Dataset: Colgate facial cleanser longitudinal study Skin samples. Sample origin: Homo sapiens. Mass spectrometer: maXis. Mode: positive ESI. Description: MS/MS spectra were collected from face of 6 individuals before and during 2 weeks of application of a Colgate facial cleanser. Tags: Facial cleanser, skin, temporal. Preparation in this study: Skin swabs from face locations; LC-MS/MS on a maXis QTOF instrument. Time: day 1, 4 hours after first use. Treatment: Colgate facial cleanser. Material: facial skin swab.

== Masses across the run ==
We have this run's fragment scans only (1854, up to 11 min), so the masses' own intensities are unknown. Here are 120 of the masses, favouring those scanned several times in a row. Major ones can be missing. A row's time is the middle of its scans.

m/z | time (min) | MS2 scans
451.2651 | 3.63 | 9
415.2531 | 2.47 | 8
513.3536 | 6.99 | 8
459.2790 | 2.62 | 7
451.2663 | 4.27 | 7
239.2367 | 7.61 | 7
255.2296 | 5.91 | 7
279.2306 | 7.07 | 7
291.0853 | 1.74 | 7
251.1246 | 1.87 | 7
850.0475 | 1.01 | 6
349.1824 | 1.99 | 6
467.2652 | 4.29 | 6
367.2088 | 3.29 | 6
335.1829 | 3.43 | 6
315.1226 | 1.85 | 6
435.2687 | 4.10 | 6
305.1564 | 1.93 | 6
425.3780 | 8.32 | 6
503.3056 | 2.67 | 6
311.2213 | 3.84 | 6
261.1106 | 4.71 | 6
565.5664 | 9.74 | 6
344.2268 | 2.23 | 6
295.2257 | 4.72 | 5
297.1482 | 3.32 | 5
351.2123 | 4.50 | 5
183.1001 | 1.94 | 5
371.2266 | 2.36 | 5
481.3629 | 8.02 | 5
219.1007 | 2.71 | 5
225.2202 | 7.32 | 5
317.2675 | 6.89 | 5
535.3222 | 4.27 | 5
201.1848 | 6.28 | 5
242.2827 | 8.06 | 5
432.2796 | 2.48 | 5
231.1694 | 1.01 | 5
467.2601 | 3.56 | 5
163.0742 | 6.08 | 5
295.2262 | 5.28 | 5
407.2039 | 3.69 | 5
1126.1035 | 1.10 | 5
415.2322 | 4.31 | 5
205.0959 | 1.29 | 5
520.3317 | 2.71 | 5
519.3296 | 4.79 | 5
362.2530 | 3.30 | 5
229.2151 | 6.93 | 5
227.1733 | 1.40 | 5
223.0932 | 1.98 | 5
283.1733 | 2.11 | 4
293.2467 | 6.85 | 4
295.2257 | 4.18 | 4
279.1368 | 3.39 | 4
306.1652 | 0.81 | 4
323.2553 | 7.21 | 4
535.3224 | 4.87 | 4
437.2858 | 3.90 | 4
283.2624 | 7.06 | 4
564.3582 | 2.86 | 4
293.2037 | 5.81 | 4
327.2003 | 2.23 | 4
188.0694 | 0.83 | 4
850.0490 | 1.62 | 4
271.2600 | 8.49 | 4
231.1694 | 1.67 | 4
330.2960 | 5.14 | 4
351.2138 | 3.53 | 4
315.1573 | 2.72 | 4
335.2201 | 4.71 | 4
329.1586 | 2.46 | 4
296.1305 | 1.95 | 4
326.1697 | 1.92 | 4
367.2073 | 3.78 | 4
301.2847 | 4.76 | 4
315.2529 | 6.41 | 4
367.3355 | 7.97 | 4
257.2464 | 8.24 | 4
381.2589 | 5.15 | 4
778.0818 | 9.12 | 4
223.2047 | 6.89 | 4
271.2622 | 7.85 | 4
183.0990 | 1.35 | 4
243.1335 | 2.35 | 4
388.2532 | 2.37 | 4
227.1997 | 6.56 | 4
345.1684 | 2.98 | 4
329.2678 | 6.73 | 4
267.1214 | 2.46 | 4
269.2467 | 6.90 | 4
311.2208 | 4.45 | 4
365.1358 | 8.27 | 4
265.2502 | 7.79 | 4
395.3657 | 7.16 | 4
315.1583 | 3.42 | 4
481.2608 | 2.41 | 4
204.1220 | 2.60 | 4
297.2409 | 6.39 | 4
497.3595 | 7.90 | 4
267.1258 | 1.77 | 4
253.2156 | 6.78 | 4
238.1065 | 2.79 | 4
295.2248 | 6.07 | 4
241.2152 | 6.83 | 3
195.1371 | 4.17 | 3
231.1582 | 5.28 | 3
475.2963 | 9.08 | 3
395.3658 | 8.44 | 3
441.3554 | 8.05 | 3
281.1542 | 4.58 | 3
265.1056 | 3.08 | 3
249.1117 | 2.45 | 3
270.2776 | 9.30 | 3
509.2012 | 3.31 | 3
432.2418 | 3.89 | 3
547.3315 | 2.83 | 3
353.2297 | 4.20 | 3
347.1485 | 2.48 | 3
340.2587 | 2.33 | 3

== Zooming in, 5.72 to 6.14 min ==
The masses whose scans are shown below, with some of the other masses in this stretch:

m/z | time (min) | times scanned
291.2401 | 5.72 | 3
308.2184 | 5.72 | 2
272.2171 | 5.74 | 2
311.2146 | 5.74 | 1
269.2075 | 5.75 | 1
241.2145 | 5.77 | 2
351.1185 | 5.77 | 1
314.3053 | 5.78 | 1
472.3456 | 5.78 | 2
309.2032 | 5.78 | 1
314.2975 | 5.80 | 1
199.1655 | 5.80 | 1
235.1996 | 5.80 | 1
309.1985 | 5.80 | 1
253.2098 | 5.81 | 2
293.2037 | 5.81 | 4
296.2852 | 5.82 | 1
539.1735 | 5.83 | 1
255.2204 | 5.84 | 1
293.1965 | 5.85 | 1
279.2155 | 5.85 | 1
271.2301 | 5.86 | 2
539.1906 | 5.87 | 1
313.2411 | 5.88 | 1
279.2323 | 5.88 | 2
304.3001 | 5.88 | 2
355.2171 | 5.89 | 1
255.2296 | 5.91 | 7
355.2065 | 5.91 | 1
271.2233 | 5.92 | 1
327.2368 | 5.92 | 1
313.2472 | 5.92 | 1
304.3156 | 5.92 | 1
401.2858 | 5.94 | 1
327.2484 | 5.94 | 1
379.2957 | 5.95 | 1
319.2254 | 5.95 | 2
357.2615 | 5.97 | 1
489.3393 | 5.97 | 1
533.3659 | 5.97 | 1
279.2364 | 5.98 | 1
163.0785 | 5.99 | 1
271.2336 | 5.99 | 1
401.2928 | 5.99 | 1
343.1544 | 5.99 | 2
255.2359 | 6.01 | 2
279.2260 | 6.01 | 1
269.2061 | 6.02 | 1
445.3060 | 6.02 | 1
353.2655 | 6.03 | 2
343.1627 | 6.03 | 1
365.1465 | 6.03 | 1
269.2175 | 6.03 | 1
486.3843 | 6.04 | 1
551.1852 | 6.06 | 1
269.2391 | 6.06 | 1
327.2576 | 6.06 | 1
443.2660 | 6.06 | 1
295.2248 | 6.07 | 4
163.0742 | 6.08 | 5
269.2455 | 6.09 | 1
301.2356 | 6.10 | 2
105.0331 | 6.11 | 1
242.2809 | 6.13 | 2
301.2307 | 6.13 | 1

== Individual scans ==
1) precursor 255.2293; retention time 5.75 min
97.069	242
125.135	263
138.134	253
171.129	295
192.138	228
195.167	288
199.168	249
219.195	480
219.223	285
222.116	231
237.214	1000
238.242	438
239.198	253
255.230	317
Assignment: Composition C16H31O2+; not identified further. This scan alone may not settle the call. Much of the strong signal is not assigned to this ion.

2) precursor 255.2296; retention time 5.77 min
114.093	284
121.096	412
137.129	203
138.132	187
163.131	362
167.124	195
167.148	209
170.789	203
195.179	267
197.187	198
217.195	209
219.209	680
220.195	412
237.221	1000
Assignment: A weak lead: FA 16:1, C16H30O2, [M+H]+. Much of the strong signal is not assigned to this ion.

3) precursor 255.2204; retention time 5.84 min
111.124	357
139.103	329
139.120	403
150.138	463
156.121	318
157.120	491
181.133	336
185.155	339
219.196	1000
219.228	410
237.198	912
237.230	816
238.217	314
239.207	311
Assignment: No annotation.

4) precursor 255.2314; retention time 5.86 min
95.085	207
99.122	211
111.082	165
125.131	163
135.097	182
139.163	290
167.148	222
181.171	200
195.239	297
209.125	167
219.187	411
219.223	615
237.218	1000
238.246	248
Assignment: Small ions: 125.131 C9H17+.

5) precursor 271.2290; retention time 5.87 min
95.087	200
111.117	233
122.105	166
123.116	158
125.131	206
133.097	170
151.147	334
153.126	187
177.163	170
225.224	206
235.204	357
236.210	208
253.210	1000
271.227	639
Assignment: Mass differences fit CH2O2 to 225.224.

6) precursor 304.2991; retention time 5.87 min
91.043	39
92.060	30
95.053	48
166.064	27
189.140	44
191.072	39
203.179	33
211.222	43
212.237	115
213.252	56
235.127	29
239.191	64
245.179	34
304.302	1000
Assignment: Composition C21H38N+; not identified further.

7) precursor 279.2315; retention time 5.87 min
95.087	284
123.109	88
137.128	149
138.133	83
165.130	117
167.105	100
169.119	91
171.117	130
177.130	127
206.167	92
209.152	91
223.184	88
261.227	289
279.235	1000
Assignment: No confident match or formula.

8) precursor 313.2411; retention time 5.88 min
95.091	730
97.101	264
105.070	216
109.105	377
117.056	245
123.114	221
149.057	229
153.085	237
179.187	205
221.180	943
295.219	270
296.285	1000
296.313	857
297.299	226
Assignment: Small ions: 105.070 C8H9+, 97.101 C7H13+.

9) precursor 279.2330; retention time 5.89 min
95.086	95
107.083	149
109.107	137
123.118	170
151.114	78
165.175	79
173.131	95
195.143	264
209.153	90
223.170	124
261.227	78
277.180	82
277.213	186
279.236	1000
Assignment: Mass differences fit C4H8 to 223.170. Small ions: 95.086 C7H11+.

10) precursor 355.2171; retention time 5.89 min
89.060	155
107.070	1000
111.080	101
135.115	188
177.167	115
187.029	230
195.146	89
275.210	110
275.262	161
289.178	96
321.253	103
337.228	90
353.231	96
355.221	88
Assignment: [M+H]+ of C16H34O6S; a weak lead is 2-(2-dodecoxyethoxy)ethyl hydrogen sulfate, CCCCCCCCCCCCOCCOCCOS(=O)(=O)O or something close to it. Estimated probability 0.63. Likely class: Organic sulfuric acids and derivatives. This scan alone may not settle the call.
Annotated peaks: 89.060: C4H9O2+; 107.070: C4H11O3+; 111.080: C7H11O+; 135.115: C10H15+

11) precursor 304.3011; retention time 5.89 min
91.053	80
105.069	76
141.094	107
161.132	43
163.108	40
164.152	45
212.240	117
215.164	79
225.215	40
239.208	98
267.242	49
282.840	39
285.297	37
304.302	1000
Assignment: Best ion formula, uncertain: C21H38N+.

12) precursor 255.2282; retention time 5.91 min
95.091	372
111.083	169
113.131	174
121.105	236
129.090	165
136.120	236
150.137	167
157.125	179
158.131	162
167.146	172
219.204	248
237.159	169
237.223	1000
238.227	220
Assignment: Unassigned.

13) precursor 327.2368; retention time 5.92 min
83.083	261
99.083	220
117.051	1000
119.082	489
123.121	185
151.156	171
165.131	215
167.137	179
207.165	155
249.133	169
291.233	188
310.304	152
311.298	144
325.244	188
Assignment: Unknown.

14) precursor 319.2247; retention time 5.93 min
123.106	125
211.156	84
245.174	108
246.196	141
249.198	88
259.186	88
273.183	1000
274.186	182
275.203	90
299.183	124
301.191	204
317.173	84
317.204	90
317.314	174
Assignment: Likely formula C20H30O3 ([M+H]+, ion C20H31O3+). This scan alone may not settle the call. Estimated probability 0.79.
Candidates for C20H30O3 [M+H]+, with the chance of each: 16% ethyl 8-(4-tert-butylphenyl)-8-oxooctanoate, CCOC(=O)CCCCCCC(=O)c1ccc(C(C)(C)C)cc1; 9% ethyl 7-oxo-7-(4-pentylphenyl)heptanoate, CCCCCc1ccc(C(=O)CCCCCC(=O)OCC)cc1; 75% something else
Annotated peaks: 273.183: C18H25O2+ (loss of C2H6O)

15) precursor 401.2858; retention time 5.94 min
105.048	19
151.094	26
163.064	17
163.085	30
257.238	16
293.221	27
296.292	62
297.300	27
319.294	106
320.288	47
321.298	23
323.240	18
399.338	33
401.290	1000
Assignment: Composition C20H42NaO6+; not identified further. Another ion of the same compound would help confirm this.

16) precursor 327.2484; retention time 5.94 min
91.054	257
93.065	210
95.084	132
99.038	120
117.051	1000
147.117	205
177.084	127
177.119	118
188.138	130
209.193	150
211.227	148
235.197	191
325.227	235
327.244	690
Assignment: Small ions: 91.054 C7H7+.

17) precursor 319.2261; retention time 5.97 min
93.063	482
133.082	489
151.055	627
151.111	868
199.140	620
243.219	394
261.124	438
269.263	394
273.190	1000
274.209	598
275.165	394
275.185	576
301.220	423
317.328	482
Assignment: Not annotated.

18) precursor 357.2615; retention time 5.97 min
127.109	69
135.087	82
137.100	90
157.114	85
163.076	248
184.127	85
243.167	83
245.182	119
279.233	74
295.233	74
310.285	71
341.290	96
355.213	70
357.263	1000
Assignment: Best ion formula, uncertain: C18H38NaO5+. Another ion of the same compound would help confirm this.

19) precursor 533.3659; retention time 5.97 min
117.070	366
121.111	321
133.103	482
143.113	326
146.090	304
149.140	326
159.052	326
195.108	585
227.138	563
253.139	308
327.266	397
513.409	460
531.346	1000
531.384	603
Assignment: Best ion formula, uncertain: C26H54NaO9+. Another ion of the same compound would help confirm this.

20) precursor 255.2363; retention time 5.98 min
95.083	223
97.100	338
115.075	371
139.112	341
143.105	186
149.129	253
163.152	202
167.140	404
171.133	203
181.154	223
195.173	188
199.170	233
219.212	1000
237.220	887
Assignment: Unknown.

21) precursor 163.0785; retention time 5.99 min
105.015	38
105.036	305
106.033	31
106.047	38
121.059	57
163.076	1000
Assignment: Candidate ion formulas, none certain: C7H15O2S+ 0.21.

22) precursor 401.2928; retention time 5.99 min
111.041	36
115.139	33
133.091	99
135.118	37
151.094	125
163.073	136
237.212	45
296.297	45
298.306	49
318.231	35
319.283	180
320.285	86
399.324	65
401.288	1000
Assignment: Small ions: 135.118 C10H15+.

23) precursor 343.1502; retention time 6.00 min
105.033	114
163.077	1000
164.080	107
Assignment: Composition C20H23O5+; not identified further. This scan alone may not settle the call.

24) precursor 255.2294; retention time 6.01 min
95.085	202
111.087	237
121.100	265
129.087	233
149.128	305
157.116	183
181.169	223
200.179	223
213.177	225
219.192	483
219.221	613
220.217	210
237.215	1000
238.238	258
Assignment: Unassigned.

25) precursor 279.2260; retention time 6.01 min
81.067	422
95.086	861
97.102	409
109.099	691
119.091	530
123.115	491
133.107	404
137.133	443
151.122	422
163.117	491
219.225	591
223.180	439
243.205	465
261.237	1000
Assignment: Mass differences fit 2 H2O to 243.205.

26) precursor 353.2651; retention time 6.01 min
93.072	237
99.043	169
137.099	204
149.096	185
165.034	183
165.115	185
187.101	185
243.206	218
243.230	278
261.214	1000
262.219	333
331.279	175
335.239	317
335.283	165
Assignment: Composition C21H37O4+; not identified further. This scan alone may not settle the call. Much of the strong signal is not assigned to this ion.

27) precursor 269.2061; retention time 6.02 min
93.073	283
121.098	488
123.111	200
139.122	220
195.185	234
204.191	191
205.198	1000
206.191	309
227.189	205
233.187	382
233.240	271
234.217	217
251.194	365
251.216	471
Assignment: No confident match or formula.

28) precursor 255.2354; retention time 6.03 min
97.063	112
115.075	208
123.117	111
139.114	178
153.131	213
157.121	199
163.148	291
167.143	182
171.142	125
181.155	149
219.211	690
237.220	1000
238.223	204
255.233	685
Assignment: No annotation.

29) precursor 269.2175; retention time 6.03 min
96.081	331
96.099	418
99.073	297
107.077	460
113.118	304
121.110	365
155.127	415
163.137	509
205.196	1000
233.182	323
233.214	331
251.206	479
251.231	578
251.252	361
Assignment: Mass differences fit H2O to 251.206.

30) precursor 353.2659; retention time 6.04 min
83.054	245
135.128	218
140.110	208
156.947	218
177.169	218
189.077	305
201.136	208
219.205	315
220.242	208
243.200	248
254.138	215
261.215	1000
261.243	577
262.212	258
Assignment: Composition C21H37O4+; not identified further. This scan alone may not settle the call. Much of the strong signal is not assigned to this ion.

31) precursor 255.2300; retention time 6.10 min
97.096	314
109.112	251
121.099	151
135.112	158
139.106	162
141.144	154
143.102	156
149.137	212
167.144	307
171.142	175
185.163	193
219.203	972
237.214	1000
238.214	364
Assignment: Best ion formula, uncertain: C16H31O2+. Much of the strong signal is not assigned to this ion.

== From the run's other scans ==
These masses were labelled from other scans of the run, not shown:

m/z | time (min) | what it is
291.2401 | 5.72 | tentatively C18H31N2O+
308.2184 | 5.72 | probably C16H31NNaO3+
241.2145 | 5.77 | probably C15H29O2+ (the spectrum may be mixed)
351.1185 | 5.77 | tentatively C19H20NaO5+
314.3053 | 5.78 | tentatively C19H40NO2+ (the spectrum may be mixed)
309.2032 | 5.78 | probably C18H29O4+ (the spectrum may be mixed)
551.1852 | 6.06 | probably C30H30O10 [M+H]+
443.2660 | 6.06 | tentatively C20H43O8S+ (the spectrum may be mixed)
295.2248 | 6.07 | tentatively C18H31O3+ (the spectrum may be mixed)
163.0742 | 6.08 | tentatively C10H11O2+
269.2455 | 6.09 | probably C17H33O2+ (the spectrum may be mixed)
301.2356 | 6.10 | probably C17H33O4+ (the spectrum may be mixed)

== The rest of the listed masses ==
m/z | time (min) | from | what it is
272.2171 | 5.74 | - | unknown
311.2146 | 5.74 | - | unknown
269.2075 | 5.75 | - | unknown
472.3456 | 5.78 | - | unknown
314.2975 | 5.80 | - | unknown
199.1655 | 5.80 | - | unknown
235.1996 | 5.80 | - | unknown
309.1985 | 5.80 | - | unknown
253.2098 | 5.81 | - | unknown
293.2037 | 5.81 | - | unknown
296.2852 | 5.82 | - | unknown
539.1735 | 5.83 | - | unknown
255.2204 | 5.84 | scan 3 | unknown
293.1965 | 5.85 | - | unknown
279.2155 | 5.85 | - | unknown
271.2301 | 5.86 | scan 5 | unknown
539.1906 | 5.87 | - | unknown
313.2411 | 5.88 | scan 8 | unknown
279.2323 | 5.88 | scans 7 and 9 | unknown
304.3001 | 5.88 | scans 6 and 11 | probably C21H38N+
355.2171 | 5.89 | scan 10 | tentatively 2-(2-dodecoxyethoxy)ethyl hydrogen sulfate or an isomer, C16H34O6S [M+H]+, usually a lab contaminant
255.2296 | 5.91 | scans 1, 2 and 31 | tentatively FA 16:1, C16H30O2 [M+H]+ (the spectrum may be mixed)
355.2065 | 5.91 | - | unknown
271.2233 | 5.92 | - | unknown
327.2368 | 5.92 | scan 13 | unknown
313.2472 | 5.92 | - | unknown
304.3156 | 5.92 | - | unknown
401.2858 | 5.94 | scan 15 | probably C20H42NaO6+
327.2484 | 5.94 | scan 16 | unknown
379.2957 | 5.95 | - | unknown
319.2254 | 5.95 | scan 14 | probably C20H30O3 [M+H]+
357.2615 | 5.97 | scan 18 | tentatively C18H38NaO5+
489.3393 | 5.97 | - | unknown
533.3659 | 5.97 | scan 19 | tentatively C26H54NaO9+
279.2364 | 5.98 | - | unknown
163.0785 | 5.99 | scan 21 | unknown
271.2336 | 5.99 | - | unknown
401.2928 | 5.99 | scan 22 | unknown
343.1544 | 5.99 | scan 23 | probably C20H23O5+
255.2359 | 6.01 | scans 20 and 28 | unknown
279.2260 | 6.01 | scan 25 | unknown
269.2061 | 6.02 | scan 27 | unknown
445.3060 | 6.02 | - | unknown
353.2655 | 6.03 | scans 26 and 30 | probably C21H37O4+ (the spectrum may be mixed)
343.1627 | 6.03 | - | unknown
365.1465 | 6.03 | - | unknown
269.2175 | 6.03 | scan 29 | unknown
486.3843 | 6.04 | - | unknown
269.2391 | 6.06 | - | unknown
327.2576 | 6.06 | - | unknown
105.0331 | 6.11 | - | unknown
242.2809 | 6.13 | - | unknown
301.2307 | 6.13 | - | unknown